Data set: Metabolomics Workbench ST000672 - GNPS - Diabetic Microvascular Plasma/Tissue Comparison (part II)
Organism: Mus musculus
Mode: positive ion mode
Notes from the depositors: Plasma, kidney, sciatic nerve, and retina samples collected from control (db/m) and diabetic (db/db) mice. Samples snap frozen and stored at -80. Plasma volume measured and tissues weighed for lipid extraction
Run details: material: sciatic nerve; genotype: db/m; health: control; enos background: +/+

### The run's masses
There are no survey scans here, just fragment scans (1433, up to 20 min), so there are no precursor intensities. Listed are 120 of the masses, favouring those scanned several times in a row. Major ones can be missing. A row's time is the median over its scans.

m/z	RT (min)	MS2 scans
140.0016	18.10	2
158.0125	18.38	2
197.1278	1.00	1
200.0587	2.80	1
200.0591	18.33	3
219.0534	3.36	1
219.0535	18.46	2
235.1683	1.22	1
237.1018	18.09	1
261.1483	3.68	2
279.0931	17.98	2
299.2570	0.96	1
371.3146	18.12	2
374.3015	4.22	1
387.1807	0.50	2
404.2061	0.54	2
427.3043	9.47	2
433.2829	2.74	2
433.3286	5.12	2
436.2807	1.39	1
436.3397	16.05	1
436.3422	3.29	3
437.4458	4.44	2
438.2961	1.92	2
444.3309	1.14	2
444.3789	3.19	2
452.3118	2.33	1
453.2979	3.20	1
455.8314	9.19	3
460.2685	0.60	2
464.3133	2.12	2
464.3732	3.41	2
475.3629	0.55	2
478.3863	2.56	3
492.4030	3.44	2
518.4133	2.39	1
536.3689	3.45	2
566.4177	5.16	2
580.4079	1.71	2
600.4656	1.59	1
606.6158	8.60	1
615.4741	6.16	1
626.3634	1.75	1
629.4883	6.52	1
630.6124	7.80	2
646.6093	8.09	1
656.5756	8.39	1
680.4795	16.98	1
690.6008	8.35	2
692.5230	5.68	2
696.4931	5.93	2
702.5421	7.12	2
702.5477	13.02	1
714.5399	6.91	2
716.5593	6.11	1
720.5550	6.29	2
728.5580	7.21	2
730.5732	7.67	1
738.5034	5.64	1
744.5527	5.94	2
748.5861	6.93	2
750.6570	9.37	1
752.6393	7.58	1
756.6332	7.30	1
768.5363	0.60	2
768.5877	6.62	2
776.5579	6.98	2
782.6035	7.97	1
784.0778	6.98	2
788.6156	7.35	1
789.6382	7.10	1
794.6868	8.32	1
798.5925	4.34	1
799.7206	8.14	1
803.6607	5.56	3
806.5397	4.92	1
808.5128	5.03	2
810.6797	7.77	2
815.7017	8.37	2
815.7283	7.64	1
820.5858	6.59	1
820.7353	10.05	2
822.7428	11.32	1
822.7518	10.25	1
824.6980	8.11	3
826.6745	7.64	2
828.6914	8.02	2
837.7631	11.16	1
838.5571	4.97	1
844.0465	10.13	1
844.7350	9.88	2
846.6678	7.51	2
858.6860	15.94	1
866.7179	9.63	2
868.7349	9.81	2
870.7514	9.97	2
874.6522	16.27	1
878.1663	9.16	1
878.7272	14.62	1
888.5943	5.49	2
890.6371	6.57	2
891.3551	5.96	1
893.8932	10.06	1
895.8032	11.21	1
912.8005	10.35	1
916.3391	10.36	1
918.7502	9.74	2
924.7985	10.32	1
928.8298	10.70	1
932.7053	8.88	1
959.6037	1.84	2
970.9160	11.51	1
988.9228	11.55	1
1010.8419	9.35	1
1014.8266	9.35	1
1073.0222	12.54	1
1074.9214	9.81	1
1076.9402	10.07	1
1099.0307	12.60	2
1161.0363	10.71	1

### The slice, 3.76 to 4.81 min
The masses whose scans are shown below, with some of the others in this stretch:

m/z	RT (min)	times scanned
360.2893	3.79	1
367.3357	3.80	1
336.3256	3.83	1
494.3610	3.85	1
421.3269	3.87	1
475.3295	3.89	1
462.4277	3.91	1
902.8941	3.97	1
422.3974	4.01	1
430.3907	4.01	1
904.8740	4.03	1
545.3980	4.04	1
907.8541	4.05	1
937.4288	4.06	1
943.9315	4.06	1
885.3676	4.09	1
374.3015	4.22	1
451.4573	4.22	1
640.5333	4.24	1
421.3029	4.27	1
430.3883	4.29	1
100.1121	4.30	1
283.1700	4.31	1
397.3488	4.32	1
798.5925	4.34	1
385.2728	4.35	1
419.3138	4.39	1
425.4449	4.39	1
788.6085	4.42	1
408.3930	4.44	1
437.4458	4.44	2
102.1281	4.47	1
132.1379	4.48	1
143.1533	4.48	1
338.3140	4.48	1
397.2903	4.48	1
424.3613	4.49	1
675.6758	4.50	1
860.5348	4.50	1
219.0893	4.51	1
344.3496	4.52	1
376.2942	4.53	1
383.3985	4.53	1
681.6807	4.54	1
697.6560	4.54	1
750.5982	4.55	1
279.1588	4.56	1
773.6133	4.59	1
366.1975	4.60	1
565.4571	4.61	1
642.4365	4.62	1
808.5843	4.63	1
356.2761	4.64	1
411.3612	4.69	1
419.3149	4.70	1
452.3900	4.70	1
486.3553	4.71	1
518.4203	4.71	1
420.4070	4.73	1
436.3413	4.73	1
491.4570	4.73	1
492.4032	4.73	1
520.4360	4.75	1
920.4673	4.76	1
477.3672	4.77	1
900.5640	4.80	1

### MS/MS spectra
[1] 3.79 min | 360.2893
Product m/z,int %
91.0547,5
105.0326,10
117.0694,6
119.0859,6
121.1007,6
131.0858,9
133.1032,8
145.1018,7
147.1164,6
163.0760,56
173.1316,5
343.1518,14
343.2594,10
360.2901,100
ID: Ion formula probably C23H38NO2+. This scan alone may not settle the call.
Peak formulas, by exact mass:
- 91.0547 C7H7+
- 105.0326 C7H5O+
- 117.0694 C9H9+
- 119.0859 C9H11+
- 121.1007 C9H13+
- 131.0858 C10H11+
- 145.1018 C11H13+
- 147.1164 C11H15+
- 163.0760 C10H11O2+
- 173.1316 C13H17+
- 360.2901 C23H38NO2+ (precursor)

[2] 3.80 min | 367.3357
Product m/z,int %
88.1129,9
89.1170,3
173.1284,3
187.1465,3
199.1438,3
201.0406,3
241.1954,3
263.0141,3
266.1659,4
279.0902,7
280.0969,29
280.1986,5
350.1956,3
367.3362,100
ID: Ion formula probably C27H43+. This scan alone may not settle the call.

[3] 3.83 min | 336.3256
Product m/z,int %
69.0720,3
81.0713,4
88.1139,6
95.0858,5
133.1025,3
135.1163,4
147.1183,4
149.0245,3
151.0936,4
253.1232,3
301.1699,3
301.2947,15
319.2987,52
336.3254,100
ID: Ion formula C22H42NO+; adduct and structure open. This scan alone may not settle the call.
Peak formulas, by exact mass:
- 95.0858 C7H11+
- 135.1163 C10H15+
- 319.2987 C22H39O+ (NH3 lost)
- 336.3254 C22H42NO+ (precursor)

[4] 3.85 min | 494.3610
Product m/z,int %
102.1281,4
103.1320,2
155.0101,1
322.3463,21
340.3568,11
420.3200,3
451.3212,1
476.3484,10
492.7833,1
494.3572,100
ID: [M+H]+ of LPE O-20:1, C25H52NO6P.
Peak formulas, by exact mass:
- 102.1281 C6H16N+
- 322.3463 C22H44N+
- 340.3568 C22H46NO+
- 476.3484 C25H51NO5P+ (H2O lost)
- 494.3572 C25H53NO6P+ (precursor)

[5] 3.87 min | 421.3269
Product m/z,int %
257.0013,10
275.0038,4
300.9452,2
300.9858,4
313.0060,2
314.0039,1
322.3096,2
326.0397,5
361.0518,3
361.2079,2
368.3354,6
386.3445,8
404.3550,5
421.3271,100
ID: Ion formula probably C24H46NaO4+. Another ion of the same compound would help confirm this.

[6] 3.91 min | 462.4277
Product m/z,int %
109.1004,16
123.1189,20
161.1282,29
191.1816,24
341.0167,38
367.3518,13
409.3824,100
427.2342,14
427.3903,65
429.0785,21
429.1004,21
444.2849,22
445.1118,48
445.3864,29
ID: Ion formula probably C30H56NO2+.

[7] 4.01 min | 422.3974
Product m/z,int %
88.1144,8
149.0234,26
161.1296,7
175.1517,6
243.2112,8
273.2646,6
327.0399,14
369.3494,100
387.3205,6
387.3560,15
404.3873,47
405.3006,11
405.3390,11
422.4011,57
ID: Ion formula C27H52NO2+; adduct and structure open.
Peak formulas, by exact mass:
- 369.3494 C27H45+ (2 H2O + NH3 lost)
- 404.3873 C27H50NO+ (H2O lost)
- 422.4011 C27H52NO2+ (precursor)

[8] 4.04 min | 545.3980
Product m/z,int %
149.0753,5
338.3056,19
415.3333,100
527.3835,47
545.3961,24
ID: Ion C29H57N2O5S+, likely [M+H]+ of C29H56N2O5S; structure open.
Candidates for C29H56N2O5S [M+H]+, with the chance of each:
- CCCCCCCCCCCCCCCCCC(=O)SCCNC(=O)CCNC(=O)C(O)C(C)(C)CO (in silico) (17%)
- something else (83%)
Peak formulas, by exact mass:
- 149.0753 C5H13N2OS+
- 338.3056 C21H40NO2+
- 545.3961 C29H57N2O5S+ (precursor)

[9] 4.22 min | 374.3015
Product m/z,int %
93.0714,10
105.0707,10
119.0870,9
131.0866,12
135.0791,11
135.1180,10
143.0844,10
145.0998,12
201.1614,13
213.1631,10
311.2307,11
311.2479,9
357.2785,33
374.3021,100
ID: Small ions: 105.0707 C8H9+. Formula: undetermined. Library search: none.

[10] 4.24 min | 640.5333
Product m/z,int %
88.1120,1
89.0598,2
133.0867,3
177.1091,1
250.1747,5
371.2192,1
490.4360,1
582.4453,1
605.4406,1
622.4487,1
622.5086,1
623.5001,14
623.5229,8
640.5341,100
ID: Ion formula probably C34H74NO9+.

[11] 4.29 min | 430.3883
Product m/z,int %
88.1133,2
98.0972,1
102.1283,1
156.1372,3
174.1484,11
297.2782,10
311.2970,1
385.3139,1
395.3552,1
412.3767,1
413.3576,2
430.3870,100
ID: Ion C25H52NO4+, likely [M+H]+ of C25H51NO4; structure open. Class: Fatty Acyls.
Candidates for C25H51NO4 [M+H]+, with the chance of each:
- CCCCCCCCCCCCCCCC(=O)OC(C)CN(CC(C)O)CC(C)O (in silico) (17%)
- something else (83%)
Peak formulas, by exact mass:
- 98.0972 C6H12N+
- 102.1283 C6H16N+
- 156.1372 C9H18NO+
- 174.1484 C9H20NO2+
- 297.2782 C19H37O2+
- 412.3767 C25H50NO3+ (H2O lost)
- 430.3870 C25H52NO4+ (precursor)

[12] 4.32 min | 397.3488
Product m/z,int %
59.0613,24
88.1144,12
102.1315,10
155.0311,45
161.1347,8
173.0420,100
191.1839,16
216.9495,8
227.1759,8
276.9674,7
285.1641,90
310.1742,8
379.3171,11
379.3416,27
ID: Small ions: 59.0613 C2H7N2+. Formula: undetermined. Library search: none.

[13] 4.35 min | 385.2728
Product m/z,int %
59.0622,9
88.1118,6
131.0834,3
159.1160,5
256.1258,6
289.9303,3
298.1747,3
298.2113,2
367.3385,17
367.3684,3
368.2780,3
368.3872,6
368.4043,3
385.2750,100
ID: Small ions: 159.1160 C12H15+, 88.1118 C5H14N+. Formula: undetermined. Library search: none.

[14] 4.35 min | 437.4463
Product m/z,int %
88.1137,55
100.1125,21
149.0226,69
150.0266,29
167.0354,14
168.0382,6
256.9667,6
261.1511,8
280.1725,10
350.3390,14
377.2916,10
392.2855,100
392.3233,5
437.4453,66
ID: Ion formula probably C28H57N2O+. This scan alone may not settle the call.

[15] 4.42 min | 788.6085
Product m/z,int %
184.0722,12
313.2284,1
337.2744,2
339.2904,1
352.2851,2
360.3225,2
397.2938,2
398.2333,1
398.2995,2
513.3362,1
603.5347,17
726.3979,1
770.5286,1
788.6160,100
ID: A weak lead: PC 36:1, C44H86NO8P, [M+H]+.
Peak formulas, by exact mass:
- 184.0722 C5H15NO4P+
- 337.2744 C21H37O3+
- 352.2851 C21H38NO3+
- 397.2938 C23H41O5+
- 603.5347 C39H71O4+
- 788.6160 C44H87NO8P+ (precursor)

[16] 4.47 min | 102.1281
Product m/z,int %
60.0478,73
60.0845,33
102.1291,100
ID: Ion formula probably C6H16N+.

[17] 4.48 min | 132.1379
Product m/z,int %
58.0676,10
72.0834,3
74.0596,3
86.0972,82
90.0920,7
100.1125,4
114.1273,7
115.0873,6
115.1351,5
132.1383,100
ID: Ion C7H18NO+, likely [M+H]+ of C7H17NO; structure open.
Candidates for C7H17NO [M+H]+, with the chance of each:
- N-methyl-N-propylpropan-1-amine oxide, CCC[N+](C)([O-])CCC (in silico) (13%)
- something else (87%)
Peak formulas, by exact mass:
- 86.0972 C5H12N+ (C2H6O lost)
- 90.0920 C4H12NO+ (C3H6 lost)
- 100.1125 C6H14N+ (CH4O lost)
- 114.1273 C7H16N+ (H2O lost)
- 132.1383 C7H18NO+ (precursor)

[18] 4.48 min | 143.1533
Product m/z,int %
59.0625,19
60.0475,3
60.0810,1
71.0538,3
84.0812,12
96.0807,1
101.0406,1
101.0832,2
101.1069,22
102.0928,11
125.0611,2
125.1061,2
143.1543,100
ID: Ion C8H19N2+, likely [M+H]+ of C8H18N2; structure open.

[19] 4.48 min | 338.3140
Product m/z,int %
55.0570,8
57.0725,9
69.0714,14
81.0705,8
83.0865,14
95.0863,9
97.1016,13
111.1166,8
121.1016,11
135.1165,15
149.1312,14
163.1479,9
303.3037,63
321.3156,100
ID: Small ions: 135.1165 C10H15+, 121.1016 C9H13+, 111.1166 C8H15+, 97.1016 C7H13+, 95.0863 C7H11+, 83.0865 C6H11+, 81.0705 C6H9+. Formula: undetermined. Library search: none.

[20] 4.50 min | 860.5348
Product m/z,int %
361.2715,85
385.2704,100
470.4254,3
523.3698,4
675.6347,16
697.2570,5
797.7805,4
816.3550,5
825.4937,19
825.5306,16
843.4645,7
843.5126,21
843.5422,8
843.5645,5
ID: Ion formula probably C48H79NO10P+.
Peak formulas, by exact mass:
- 361.2715 C23H37O3+
- 385.2704 C18H42O6P+
- 825.5306 C48H76NO8P+•
- 843.5126 C48H76O10P+ (NH3 lost)

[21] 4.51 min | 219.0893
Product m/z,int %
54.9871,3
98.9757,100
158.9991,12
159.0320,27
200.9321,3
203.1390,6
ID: Likely metal adduct ion.

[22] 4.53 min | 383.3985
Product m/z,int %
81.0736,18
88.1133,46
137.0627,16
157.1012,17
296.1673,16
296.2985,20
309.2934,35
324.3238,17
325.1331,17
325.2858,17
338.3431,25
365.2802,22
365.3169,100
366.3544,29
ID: Neutral losses: C2H7N to 338.3431. Small ions: 157.1012 C12H13+. Formula: undetermined. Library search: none.

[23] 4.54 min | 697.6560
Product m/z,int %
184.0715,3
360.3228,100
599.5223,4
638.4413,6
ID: Ion formula probably C44H86N2NaO2+.
Peak formulas, by exact mass:
- 360.3228 C22H43NNaO+

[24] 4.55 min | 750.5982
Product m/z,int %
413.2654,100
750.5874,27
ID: Tentative formulas, best first: C41H85NO8P+ 0.66. If right, neutral C41H84NO8P, [M+H]+. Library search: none.

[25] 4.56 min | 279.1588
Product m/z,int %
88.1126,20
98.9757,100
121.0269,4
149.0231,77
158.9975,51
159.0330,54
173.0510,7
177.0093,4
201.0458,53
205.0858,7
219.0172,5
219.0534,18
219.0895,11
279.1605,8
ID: Probably not a sample metabolite as such: calcium adduct ion, CaC10H27N2O4+.

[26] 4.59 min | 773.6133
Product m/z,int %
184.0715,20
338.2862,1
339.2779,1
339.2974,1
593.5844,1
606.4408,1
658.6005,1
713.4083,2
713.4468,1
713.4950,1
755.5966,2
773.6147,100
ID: Ion formula probably C43H86N2O7P+. This scan alone may not settle the call.

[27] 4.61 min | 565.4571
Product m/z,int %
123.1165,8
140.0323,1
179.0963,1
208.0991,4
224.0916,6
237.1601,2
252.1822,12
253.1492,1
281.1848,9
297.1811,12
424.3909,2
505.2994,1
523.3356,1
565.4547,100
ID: Small ions: 123.1165 C9H15+. Tentative formulas, best first: C33H61N2O5+ 0.19. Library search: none.

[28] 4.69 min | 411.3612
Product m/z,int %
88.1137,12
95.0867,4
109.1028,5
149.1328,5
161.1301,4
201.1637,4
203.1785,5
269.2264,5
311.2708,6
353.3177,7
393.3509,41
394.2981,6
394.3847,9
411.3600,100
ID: Ion formula probably C29H47O+.
Candidates for C29H46O [M+H]+, with the chance of each:
- Stigmasta-7,22E,25-trien-3beta-ol, C=C(C)C(C=CC(C)C1CCC2C3=CCC4CC(O)CCC4(C)C3CCC21C)CC (5%)
- CCC(CCC(C)C1CCC2C3=CC=C4CC(O)CCC4(C)C3CCC21C)=C(C)C (4%)
- 4alpha-methyl-5alpha-ergosta-8,14,24(28)-trien-3beta-ol, C=C(CCC(C)C1CC=C2C3=C(CCC21C)C1(C)CCC(O)C(C)C1CC3)C(C)C (4%)
- something else (87%)
Peak formulas, by exact mass:
- 149.1328 C11H17+
- 201.1637 C15H21+
- 203.1785 C15H23+
- 269.2264 C20H29+
- 393.3509 C29H45+ (H2O lost)
- 411.3600 C29H47O+ (precursor)

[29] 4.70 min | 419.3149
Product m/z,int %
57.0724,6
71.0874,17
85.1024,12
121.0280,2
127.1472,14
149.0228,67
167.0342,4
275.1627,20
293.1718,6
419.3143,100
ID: Ion formula C26H43O4+; adduct and structure open.
Peak formulas, by exact mass:
- 127.1472 C9H19+
- 149.0228 C8H5O3+
- 167.0342 C8H7O4+
- 275.1627 C17H23O3+
- 419.3143 C26H43O4+ (precursor)

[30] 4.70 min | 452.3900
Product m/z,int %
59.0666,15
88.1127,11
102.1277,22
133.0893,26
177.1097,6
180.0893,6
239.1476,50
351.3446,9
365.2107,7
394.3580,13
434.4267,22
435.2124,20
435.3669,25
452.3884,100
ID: Ion formula probably C31H50NO+. Another ion of the same compound would help confirm this.

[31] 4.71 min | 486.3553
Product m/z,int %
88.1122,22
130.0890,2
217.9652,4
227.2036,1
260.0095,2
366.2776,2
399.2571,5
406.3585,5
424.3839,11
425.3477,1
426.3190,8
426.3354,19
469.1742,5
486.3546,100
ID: Ion formula probably C28H49NNaO4+. Another ion of the same compound would help confirm this.
Peak formulas, by exact mass:
- 88.1122 C5H14N+
- 486.3546 C28H49NNaO4+ (precursor)

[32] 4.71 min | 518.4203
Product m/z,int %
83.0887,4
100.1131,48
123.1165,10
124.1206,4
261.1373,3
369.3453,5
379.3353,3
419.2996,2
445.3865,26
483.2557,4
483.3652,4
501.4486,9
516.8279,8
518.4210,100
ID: Small ions: 123.1165 C9H15+, 100.1131 C6H14N+. Formula: undetermined. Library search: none.

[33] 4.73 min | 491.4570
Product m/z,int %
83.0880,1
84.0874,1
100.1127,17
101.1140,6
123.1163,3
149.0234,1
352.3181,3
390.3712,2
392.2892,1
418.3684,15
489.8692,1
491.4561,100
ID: [M+H]+ of C31H58N2O2; a weak lead is CCCCCCCCCCCCCCCCCCC1CC(=O)N(C2CC(C)(C)NC(C)(C)C2)C1=O or something close to it.
Peak formulas, by exact mass:
- 100.1127 C6H14N+
- 123.1163 C9H15+
- 390.3712 C26H48NO+
- 418.3684 C27H48NO2+ (C4H11N lost)
- 491.4561 C31H59N2O2+ (precursor)

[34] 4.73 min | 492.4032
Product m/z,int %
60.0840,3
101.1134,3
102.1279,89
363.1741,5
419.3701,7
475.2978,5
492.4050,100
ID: Ion formula probably C30H54NO4+. This scan alone may not settle the call.

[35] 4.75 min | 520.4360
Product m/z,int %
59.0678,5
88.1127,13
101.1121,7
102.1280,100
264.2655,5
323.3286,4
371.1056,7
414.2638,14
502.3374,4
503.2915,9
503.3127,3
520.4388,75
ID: Small ions: 102.1280 C6H16N+, 88.1127 C5H14N+. Tentative formulas, best first: C32H58NO4+ 0.09. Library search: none.

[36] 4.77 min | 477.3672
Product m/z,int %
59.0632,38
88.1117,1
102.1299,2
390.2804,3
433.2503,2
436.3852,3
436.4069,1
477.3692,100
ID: Ion formula C28H49N2O4+; adduct and structure open. Another ion of the same compound would help confirm this.

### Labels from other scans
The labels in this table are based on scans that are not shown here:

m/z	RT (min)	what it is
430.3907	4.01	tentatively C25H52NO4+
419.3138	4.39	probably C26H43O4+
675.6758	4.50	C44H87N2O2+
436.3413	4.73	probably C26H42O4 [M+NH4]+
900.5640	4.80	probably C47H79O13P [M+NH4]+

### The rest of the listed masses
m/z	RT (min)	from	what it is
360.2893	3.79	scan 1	tentatively C23H38NO2+
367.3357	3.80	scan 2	tentatively C27H43+
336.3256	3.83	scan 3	probably C22H42NO+
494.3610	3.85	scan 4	LPE O-20:1, C25H52NO6P [M+H]+
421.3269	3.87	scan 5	tentatively C24H46NaO4+
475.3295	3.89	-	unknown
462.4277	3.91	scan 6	tentatively C30H56NO2+
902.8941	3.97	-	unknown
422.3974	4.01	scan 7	C27H52NO2+
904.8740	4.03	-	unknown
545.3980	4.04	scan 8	probably C29H56N2O5S [M+H]+
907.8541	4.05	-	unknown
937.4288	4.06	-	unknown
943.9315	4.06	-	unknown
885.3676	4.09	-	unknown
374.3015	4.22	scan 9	unknown
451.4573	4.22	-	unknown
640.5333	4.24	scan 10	tentatively C34H74NO9+
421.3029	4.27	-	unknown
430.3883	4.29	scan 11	probably C25H51NO4 [M+H]+
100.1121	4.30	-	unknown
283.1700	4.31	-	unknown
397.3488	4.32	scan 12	unknown
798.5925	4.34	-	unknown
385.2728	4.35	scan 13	unknown
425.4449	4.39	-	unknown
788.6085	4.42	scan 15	tentatively PC 36:1, C44H86NO8P [M+H]+
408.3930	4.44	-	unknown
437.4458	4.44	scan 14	tentatively C28H57N2O+
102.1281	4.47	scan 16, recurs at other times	tentatively C6H16N+ (perhaps background, or a peak's tail)
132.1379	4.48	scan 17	probably C7H17NO [M+H]+
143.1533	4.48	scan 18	probably C8H18N2 [M+H]+
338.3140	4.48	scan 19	unknown
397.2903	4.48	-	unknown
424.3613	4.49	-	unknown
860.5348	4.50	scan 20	tentatively C48H79NO10P+
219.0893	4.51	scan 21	probably a metal adduct ion
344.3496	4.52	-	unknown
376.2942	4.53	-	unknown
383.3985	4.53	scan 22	unknown
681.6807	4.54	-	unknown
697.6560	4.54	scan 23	tentatively C44H86N2NaO2+
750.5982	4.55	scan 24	unknown
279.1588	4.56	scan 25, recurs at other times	probably a calcium adduct ion (perhaps background, or a peak's tail)
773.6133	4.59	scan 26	tentatively C43H86N2O7P+
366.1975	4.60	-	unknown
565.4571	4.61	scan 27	unknown
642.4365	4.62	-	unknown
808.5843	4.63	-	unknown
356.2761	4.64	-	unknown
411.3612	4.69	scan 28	tentatively C29H47O+
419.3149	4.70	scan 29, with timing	probably [M+H]+ of the molecule that gives 436.3413 (C26H42O4)
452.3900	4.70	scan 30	tentatively C31H50NO+
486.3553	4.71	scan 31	tentatively C28H49NNaO4+
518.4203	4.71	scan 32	unknown
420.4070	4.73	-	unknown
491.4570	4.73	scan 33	tentatively CCCCCCCCCCCCCCCCCCC1CC(=O)N(C2CC(C)(C)NC(C)(C)C2)C1=O or an isomer, C31H58N2O2 [M+H]+, usually a lab contaminant
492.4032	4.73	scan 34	tentatively C30H54NO4+
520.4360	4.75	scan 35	unknown
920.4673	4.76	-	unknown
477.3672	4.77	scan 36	probably C28H49N2O4+

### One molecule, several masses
- At 4.73 min, 2 masses probably come from one molecule, C26H42O4: 436.3413 [M+NH4]+ and 419.3149 [M+H]+.